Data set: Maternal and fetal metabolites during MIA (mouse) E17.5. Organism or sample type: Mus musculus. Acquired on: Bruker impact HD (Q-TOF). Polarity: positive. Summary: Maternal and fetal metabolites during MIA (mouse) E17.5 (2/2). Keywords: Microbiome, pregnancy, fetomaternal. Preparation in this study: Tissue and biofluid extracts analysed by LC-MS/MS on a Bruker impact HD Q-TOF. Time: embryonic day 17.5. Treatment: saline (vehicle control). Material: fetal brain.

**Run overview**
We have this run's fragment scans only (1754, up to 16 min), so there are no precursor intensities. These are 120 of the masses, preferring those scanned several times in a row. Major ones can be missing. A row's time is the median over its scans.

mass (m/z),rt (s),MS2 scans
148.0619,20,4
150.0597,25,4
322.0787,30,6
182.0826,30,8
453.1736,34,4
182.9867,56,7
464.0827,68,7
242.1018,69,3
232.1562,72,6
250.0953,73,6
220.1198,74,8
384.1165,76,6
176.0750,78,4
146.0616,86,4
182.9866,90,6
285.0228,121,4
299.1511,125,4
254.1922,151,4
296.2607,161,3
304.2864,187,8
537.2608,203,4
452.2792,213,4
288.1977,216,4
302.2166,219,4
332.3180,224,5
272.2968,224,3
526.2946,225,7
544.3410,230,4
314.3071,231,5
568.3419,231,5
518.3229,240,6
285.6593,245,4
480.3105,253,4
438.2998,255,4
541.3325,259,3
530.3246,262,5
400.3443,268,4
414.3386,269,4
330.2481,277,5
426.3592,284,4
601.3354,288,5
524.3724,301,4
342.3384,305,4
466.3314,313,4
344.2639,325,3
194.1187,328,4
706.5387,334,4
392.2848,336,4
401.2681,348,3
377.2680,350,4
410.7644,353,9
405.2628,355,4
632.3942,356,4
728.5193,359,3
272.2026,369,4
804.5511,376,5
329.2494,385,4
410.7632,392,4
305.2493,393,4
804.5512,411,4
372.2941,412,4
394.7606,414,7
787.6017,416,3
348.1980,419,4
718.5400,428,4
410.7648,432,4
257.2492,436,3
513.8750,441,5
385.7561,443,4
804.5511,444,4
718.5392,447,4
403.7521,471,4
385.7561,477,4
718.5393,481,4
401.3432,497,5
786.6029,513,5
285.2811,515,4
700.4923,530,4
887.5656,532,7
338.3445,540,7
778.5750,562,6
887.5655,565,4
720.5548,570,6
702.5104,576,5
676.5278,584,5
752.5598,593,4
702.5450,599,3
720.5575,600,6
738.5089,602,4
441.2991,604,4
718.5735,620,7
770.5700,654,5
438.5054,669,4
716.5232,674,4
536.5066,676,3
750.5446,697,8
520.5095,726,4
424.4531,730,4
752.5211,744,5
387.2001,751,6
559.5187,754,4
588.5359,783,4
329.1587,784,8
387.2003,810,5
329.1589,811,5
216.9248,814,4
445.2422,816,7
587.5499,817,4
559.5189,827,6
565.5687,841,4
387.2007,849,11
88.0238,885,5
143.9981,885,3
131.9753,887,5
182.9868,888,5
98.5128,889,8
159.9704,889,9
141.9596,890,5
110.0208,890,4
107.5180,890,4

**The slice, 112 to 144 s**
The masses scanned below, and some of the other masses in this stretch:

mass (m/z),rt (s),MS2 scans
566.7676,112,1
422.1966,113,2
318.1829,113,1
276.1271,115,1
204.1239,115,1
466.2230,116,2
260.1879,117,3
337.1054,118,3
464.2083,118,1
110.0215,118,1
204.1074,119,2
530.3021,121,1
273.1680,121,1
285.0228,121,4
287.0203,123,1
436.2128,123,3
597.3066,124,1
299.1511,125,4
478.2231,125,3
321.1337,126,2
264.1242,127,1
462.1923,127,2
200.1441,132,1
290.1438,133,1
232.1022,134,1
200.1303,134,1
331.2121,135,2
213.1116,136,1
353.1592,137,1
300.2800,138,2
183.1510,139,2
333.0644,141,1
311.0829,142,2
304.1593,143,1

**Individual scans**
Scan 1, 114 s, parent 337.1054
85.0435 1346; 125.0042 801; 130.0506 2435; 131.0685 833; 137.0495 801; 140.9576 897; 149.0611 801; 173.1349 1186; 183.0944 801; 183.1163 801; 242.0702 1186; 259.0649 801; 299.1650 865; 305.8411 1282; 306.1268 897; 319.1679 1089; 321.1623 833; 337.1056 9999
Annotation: Low-mass fragments fit 130.0506 C5H8NO3+. Formula: undetermined. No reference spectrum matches.

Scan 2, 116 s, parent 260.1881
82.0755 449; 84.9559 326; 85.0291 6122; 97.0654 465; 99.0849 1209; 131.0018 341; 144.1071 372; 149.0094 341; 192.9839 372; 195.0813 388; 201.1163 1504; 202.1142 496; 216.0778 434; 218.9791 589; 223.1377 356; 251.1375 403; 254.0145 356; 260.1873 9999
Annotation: Ion formula probably C13H26NO4+. (p = 0.57).
Annotated peaks: 85.0291: C4H5O2+ (C9H21NO2 lost) | 97.0654: C6H9O+ (C7H17NO3 lost) | 260.1873: precursor

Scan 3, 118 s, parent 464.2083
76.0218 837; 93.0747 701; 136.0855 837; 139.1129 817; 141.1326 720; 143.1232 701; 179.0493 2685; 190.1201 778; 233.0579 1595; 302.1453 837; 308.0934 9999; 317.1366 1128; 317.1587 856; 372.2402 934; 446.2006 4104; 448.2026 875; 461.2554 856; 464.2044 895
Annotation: Tentatively 4-hydroxynonenal glutathione, CCCCCC(O)C(CC=O)SCC(NC(=O)CCC(N)C(=O)O)C(=O)NCC(=O)O or a related isomer (C19H33N3O8S, [M+H]+). (p = 0.58).
Annotated peaks: 76.0218: C2H6NS+ | 139.1129: C9H15O+ | 190.1201: C7H16N3O3+ | 233.0579: C11H9N2O4+ | 302.1453: C14H24NO4S+ (C5H10N2O4 lost) | 308.0934: C10H18N3O6S+ (C9H16O2 lost) | 317.1366: C13H21N2O7+ (C6H13NOS lost) | 372.2402: C19H34NO6+ (N2O2S lost) | 446.2006: C19H32N3O7S+ (H2O lost) | 464.2044: precursor

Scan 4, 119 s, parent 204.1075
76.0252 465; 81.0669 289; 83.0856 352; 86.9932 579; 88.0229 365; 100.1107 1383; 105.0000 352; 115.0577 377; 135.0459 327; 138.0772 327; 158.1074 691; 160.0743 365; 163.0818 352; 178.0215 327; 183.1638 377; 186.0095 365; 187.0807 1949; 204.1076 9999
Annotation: Composition C9H18NO2S+; not identified further. This scan alone may not settle the call.

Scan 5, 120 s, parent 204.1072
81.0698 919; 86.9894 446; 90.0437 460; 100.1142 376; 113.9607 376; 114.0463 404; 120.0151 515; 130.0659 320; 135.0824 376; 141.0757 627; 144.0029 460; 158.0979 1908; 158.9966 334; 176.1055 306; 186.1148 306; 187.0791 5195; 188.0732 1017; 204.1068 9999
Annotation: Composition C9H18NO2S+; not identified further. This scan alone may not settle the call. (p = 0.95).
Annotated peaks: 81.0698: C6H9+ (C3H9NO2S lost) | 86.9894: C3H3OS+ (C6H15NO lost) | 135.0824: C9H11O+ | 187.0791: C9H15O2S+ (NH3 lost) | 204.1068: precursor

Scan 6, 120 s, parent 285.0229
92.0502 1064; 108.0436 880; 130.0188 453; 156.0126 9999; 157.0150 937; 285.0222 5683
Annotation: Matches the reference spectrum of Sulfachloropyridazine. Formula C10H9ClN4O2S, ion [M+H]+, structure Nc1ccc(S(=O)(=O)Nc2ccc(Cl)nn2)cc1. Ambiguous: Sulfaclozine (Nc1ccc(S(=O)(=O)Nc2cncc(Cl)n2)cc1) fits too.
Annotated peaks: 92.0502: C6H6N+ (C4H4ClN3O2S lost) | 156.0126: C6H6NO2S+ (C4H4ClN3 lost) | 285.0222: precursor

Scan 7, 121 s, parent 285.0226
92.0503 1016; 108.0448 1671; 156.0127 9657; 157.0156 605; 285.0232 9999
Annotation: [M+H]+ of Sulfachloropyridazine (C10H9ClN4O2S); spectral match. Nc1ccc(S(=O)(=O)Nc2ccc(Cl)nn2)cc1 Alternative with the same formula: Sulfaclozine (Nc1ccc(S(=O)(=O)Nc2cncc(Cl)n2)cc1).
Annotated peaks: 92.0503: C6H6N+ (C4H4ClN3O2S lost) | 108.0448: C6H6NO+ (C4H4ClN3OS lost) | 156.0127: C6H6NO2S+ (C4H4ClN3 lost) | 285.0232: precursor

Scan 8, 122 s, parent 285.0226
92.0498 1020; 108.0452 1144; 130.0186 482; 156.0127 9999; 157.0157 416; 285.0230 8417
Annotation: [M+H]+ of C10H9ClN4O2S; best candidate, uncertain: Sulfachloropyridazine, Nc1ccc(S(=O)(=O)Nc2ccc(Cl)nn2)cc1. (p = 0.59). Likely class: Benzene and substituted derivatives.
Annotated peaks: 92.0498: C6H6N+ (C4H4ClN3O2S lost) | 108.0452: C6H6NO+ (C4H4ClN3OS lost) | 156.0127: C6H6NO2S+ (C4H4ClN3 lost) | 285.0230: precursor
Possible structures for C10H9ClN4O2S [M+H]+ (probability): 59% Sulfachloropyridazine, Nc1ccc(S(=O)(=O)Nc2ccc(Cl)nn2)cc1 | 4% Sulfaclozine, Nc1ccc(S(=O)(=O)Nc2cncc(Cl)n2)cc1 | 37% other

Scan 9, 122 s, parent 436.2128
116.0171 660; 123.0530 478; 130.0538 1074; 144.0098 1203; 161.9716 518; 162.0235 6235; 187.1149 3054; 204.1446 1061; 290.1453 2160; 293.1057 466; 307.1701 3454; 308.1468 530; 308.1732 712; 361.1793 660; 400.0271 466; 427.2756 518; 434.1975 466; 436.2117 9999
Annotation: Ion C18H34N3O7S+, likely [M+H]+ of C18H33N3O7S; structure open. (p = 0.91).
Annotated peaks: 116.0171: C4H6NOS+ | 162.0235: C5H8NO3S+ | 204.1446: C10H22NOS+ | 290.1453: C13H24NO4S+ (C5H10N2O3 lost) | 307.1701: C13H27N2O4S+ (C5H7NO3 lost) | 361.1793: C16H29N2O5S+ (C2H5NO2 lost) | 436.2117: precursor
Possible structures for C18H33N3O7S [M+H]+ (probability): 20% NC(CCC(=O)NC(CSCCCCCCCCO)C(=O)NCC(=O)O)C(=O)O (in silico) | 80% other

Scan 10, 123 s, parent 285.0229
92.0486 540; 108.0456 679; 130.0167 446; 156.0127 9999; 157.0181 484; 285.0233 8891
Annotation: Level 3: C10H9ClN4O2S | [M+H]+ | Sulfachloropyridazine or isomer | c1(NS(=O)(=O)c2ccc(N)cc2)ccc(Cl)nn1 The spectrum does not separate it from Sulfaclozine (Nc1ccc(S(=O)(=O)Nc2cncc(Cl)n2)cc1).
Annotated peaks: 108.0456: C6H6NO+ (C4H4ClN3OS lost) | 130.0167: C4H5ClN3+ (C6H5NO2S lost) | 156.0127: C6H6NO2S+ (C4H4ClN3 lost) | 285.0233: precursor

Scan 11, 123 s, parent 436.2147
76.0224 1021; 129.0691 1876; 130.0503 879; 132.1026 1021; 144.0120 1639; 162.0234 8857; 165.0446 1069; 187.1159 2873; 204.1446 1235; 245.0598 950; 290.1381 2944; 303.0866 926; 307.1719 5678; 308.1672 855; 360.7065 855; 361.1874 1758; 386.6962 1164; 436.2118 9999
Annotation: Ion C18H34N3O7S+, likely [M+H]+ of C18H33N3O7S; structure open. This scan alone may not settle the call. (p = 0.85).
Annotated peaks: 76.0224: C2H6NS+ | 130.0503: C5H8NO3+ | 132.1026: C6H14NO2+ | 144.0120: C5H6NO2S+ | 162.0234: C5H8NO3S+ | 187.1159: C10H19OS+ | 204.1446: C10H22NOS+ | 245.0598: C9H13N2O4S+ (C9H21NO3 lost) | 307.1719: C13H27N2O4S+ (C5H7NO3 lost) | 436.2118: precursor
Possible structures for C18H33N3O7S [M+H]+ (probability): 16% NC(CCC(=O)NC(CSCCCCCCCCO)C(=O)NCC(=O)O)C(=O)O (in silico) | 84% other

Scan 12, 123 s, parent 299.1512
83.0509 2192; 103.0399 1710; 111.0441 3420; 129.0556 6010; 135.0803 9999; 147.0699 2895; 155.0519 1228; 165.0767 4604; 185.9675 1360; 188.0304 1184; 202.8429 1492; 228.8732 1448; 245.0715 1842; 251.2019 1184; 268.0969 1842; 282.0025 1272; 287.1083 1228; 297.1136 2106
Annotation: Ion C15H23O6+, likely [M+H]+ of C15H22O6; structure open. This scan alone may not settle the call. (p = 0.91).
Annotated peaks: 83.0509: C5H7O+ | 103.0399: C4H7O3+ (C11H16O3 lost) | 111.0441: C6H7O2+ (C9H16O4 lost) | 129.0556: C6H9O3+ (C9H14O3 lost) | 135.0803: C9H11O+ (C6H12O5 lost) | 165.0767: C6H13O5+ (C9H10O lost)
Possible structures for C15H22O6 [M+H]+ (probability): 16% Cc1ccc(C2OCC(O)C(C(O)C(O)CO)O2)cc1C | 8% Cc1ccc(C2OC(CO)C(O)C(C(O)CO)O2)cc1C | 5% Cc1ccc(C2OCC(O)C(C(O)C(O)CO)O2)c(C)c1 | 71% other

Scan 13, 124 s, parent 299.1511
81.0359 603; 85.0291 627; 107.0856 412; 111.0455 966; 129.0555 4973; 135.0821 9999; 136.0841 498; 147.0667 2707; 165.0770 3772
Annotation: Ion C15H23O6+, likely [M+H]+ of C15H22O6; structure open. (p = 0.93).
Annotated peaks: 85.0291: C4H5O2+ | 107.0856: C8H11+ (C7H12O6 lost) | 111.0455: C6H7O2+ (C9H16O4 lost) | 129.0555: C6H9O3+ (C9H14O3 lost) | 135.0821: C9H11O+ (C6H12O5 lost) | 147.0667: C6H11O4+ (C9H12O2 lost) | 165.0770: C6H13O5+ (C9H10O lost)
Possible structures for C15H22O6 [M+H]+ (probability): 17% Cc1ccc(C2OCC(O)C(C(O)C(O)CO)O2)cc1C | 8% Cc1ccc(C2OC(CO)C(O)C(C(O)CO)O2)cc1C | 6% Cc1ccc(C2OCC(O)C(C(O)C(O)CO)O2)c(C)c1 | 69% other

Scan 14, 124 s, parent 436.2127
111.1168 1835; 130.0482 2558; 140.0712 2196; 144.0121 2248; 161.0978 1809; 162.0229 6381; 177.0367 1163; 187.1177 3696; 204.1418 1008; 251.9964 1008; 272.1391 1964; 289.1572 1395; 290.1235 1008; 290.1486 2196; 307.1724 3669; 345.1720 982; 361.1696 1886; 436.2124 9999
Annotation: Ion formula probably C18H34N3O7S+. (p = 0.58).
Annotated peaks: 111.1168: C8H15+ | 140.0712: C7H10NO2+ | 144.0121: C5H6NO2S+ | 161.0978: C11H13O+ | 162.0229: C5H8NO3S+ | 187.1177: C10H19OS+ | 204.1418: C10H22NOS+ | 289.1572: C16H21N2O3+ | 307.1724: C13H27N2O4S+ (C5H7NO3 lost) | 345.1720: C12H29N2O7S+ (C6H5N lost) | 361.1696: C17H29O6S+ (CH5N3O lost) | 436.2124: precursor
Possible structures for C18H33N3O7S [M+H]+ (probability): 14% Glutamyl-S-(C8H17O)-cysteinylglycine, CCCCCCCC(O)SCC(NC(=O)CCC(N)C(=O)O)C(=O)NCC(=O)O | 6% CCC(O)CCCCCSCC(NC(=O)CCC(N)C(=O)O)C(=O)NCC(=O)O (in silico) | 3% NC(CCC(=O)NC(CSCCCCCCCCO)C(=O)NCC(=O)O)C(=O)O (in silico) | 77% other

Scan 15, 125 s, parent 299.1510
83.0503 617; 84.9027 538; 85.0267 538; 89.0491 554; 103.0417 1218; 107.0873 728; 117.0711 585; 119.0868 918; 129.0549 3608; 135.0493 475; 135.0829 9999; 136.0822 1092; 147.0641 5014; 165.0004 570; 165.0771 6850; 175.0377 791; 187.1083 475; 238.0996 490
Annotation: Composition C15H23O6+; not identified further. This scan alone may not settle the call.

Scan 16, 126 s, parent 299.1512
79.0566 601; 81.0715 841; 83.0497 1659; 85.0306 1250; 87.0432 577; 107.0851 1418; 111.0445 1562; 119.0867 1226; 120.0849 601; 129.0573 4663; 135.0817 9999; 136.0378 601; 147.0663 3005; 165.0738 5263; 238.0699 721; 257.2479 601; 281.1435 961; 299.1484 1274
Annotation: Losses from the precursor: C6H12O6 to 119.0867. Low-mass fragments fit 119.0867 C9H11+, 81.0715 C6H9+. Formula: undetermined. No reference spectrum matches.

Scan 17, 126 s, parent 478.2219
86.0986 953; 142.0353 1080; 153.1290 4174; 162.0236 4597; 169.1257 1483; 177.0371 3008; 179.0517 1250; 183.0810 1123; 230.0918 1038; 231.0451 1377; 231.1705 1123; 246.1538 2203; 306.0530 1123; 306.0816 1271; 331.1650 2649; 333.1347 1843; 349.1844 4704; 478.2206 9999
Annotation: Formula: undetermined. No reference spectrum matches.

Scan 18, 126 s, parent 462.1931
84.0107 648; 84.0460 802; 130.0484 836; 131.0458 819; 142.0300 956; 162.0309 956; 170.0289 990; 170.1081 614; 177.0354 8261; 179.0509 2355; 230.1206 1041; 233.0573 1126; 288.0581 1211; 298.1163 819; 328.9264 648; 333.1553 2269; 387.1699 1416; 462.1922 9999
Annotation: Ion formula probably C19H32N3O8S+. This scan alone may not settle the call. (p = 0.73).
Annotated peaks: 84.0460: C4H6NO+ | 131.0458: C4H7N2O3+ | 162.0309: C7H4N3O2+ | 170.0289: C7H8NO2S+ | 233.0573: C11H9N2O4+ | 333.1553: C15H25O8+ (C4H7N3S lost) | 462.1922: precursor

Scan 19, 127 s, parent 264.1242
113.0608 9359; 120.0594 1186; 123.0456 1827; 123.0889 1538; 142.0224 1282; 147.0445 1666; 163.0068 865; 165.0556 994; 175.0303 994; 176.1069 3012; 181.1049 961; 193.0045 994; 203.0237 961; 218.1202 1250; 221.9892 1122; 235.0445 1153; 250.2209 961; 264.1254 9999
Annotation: Ion C14H18NO4+, likely [M+H]+ of C14H17NO4; structure open. (p = 0.80).
Annotated peaks: 113.0608: C6H9O2+ (C8H9NO2 lost) | 123.0456: C7H7O2+ (C7H11NO2 lost) | 147.0445: C9H7O2+ (C5H11NO2 lost) | 165.0556: C9H9O3+ (C5H9NO lost) | 176.1069: C11H14NO+ (C3H4O3 lost) | 218.1202: C13H16NO2+ (CH2O2 lost) | 264.1254: precursor

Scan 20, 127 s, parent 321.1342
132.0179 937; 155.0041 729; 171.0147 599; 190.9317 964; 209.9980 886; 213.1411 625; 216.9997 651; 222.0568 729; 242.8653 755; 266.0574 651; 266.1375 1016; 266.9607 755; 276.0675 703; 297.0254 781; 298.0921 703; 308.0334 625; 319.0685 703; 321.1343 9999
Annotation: Comes out with scan 12, and the two masses fit one molecule, C15H22O6, as [M+H]+ there and [M+Na]+ here. So this ion is probably C15H22NaO6+.

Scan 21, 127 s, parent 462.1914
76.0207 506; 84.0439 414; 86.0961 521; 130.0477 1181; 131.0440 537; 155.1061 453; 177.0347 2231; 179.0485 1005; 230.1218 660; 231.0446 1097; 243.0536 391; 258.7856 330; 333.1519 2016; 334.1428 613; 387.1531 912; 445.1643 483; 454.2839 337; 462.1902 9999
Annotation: Ion C19H32N3O8S+, likely [M+H]+ of C19H31N3O8S; structure open. (p = 0.82). Likely class: Carboxylic acids and derivatives. This scan alone may not settle the call.
Annotated peaks: 76.0207: C2H6NS+ | 84.0439: C4H6NO+ | 86.0961: C5H12N+ | 179.0485: C5H11N2O3S+ | 230.1218: C11H20NO2S+ | 333.1519: C14H25N2O5S+ (C5H7NO3 lost) | 445.1643: C19H29N2O8S+ (NH3 lost) | 462.1902: precursor

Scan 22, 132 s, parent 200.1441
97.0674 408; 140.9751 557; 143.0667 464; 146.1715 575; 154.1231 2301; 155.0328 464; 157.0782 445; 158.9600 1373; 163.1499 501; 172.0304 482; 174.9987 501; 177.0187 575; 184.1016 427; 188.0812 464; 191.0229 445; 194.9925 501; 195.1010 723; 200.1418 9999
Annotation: Low-mass fragments fit 163.1499 C12H19+. Formula: undetermined. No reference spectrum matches.

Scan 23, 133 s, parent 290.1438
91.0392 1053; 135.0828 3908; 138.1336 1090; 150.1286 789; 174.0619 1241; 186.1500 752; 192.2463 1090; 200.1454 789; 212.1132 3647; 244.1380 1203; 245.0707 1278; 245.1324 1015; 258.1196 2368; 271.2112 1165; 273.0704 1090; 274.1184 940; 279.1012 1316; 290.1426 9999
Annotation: Ion formula probably C13H24NO4S+. This scan alone may not settle the call.

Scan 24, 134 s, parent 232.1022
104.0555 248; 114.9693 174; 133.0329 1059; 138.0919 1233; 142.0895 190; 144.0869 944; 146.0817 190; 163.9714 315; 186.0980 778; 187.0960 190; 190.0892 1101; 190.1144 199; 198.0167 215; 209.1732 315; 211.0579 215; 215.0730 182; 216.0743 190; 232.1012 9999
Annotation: Losses from the precursor: CH2O2 to 186.0980. Low-mass fragments fit 146.0817 C6H12NO3+. Formula candidates: C10H18NO3S+, score 0.35. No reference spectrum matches.

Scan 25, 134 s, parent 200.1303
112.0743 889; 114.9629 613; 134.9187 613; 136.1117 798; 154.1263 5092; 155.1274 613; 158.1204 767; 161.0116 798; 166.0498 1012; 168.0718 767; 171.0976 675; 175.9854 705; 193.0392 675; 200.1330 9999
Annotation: Losses from the precursor: C2H2O to 158.1204, CH2O2 to 154.1263. Formula: undetermined. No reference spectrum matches.

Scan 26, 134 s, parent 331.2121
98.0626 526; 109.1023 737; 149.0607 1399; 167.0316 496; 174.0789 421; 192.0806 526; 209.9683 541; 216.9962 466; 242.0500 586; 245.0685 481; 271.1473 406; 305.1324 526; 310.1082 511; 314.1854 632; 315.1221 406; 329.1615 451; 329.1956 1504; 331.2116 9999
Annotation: Losses from the precursor: NH3 to 314.1854. Low-mass fragments fit 109.1023 C8H13+. Formula: undetermined. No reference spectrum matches.

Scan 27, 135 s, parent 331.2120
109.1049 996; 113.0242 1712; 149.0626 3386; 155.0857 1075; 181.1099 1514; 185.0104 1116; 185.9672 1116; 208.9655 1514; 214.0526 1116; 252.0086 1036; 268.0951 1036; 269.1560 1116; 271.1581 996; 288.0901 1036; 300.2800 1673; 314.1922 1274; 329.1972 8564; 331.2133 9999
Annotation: Low-mass fragments fit 113.0242 C5H5O3+. Formula: undetermined. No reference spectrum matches.

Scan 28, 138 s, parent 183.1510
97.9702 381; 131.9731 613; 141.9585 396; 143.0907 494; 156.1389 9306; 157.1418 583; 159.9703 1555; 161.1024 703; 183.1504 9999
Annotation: Ion formula probably C10H19N2O+. This scan alone may not settle the call. (p = 0.83).
Annotated peaks: 156.1389: C9H18NO+ (HCN lost) | 183.1504: precursor

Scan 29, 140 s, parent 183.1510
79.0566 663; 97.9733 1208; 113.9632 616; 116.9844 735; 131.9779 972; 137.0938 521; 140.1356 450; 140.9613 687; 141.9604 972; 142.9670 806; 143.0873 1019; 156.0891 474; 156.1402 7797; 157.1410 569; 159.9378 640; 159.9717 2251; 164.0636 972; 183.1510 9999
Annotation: Composition C10H19N2O+; not identified further. This scan alone may not settle the call.

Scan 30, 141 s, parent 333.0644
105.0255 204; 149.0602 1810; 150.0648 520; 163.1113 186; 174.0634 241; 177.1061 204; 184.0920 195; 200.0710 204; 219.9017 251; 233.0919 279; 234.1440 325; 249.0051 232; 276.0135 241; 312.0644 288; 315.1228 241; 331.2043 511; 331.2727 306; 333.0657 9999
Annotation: Composition C12H14N4NaO4S+; not identified further. Another ion of the same compound would help confirm this.

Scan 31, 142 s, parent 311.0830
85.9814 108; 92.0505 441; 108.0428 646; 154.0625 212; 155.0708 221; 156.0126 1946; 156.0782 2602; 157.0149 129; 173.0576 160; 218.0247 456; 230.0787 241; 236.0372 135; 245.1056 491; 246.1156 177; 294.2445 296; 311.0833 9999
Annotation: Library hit: Sulfadimethoxine; C12H14N4O4S; [M+H]+; c1(S(=O)(=O)Nc2cc(OC)nc(OC)n2)ccc(N)cc1. Could also be Sulfadoxine (COc1ncnc(NS(=O)(=O)c2ccc(N)cc2)c1OC).
Annotated peaks: 92.0505: C6H6N+ | 154.0625: C6H8N3O2+ (C6H7NO2S lost) | 155.0708: C8H11O3+ (C4H4N4OS lost) | 156.0126: C6H6NO2S+ (C6H9N3O2 lost) | 156.0782: C6H10N3O2+ (C6H5NO2S lost) | 173.0576: C6H9N2O4+ (C6H6N2S lost) | 218.0247: C6H8N3O4S+ (C6H7N lost) | 245.1056: C12H13N4O2+ (H2O2S lost) | 311.0833: precursor

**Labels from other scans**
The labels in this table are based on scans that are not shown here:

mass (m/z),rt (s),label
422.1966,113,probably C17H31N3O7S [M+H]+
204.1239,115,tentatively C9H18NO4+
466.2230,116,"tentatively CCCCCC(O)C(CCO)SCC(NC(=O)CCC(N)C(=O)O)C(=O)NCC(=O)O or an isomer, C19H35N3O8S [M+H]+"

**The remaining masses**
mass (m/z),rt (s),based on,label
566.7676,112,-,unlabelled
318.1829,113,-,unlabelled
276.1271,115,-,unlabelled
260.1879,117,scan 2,tentatively C13H26NO4+
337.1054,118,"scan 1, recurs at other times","unlabelled (perhaps background, or a peak's tail)"
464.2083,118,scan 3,"tentatively 4-hydroxynonenal glutathione or an isomer, C19H33N3O8S [M+H]+"
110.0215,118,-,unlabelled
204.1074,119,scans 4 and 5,probably C9H18NO2S+
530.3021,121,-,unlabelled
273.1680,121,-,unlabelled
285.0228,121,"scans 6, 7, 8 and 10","putatively Sulfachloropyridazine or an isomer, C10H9ClN4O2S [M+H]+, often an added standard"
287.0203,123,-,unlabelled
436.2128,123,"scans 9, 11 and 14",probably C18H33N3O7S [M+H]+
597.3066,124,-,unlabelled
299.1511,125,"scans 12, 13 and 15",probably C15H22O6 [M+H]+
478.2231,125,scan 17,unlabelled
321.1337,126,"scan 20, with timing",probably [M+Na]+ of the molecule that gives 299.1511 (C15H22O6)
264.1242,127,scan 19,probably C14H17NO4 [M+H]+
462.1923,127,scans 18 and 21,probably C19H31N3O8S [M+H]+
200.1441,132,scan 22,unlabelled
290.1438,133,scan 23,tentatively C13H24NO4S+
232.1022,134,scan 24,unlabelled
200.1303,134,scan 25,unlabelled
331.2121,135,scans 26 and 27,unlabelled
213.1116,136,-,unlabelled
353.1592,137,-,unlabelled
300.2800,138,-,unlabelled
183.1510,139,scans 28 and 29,tentatively C10H19N2O+
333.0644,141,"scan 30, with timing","probably [M+Na]+ of the molecule that gives 311.0829 (putatively Sulfadimethoxine or an isomer), often an added standard"
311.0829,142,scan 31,"putatively Sulfadimethoxine or an isomer, C12H14N4O4S [M+H]+, often an added standard"
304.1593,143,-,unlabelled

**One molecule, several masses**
- At 125 s, 2 masses probably come from one molecule, C15H22O6: 299.1511 [M+H]+ and 321.1337 [M+Na]+.
- At 142 s, 2 masses probably come from one molecule, putatively Sulfadimethoxine or an isomer (C12H14N4O4S), often an added standard: 311.0829 [M+H]+ and 333.0644 [M+Na]+.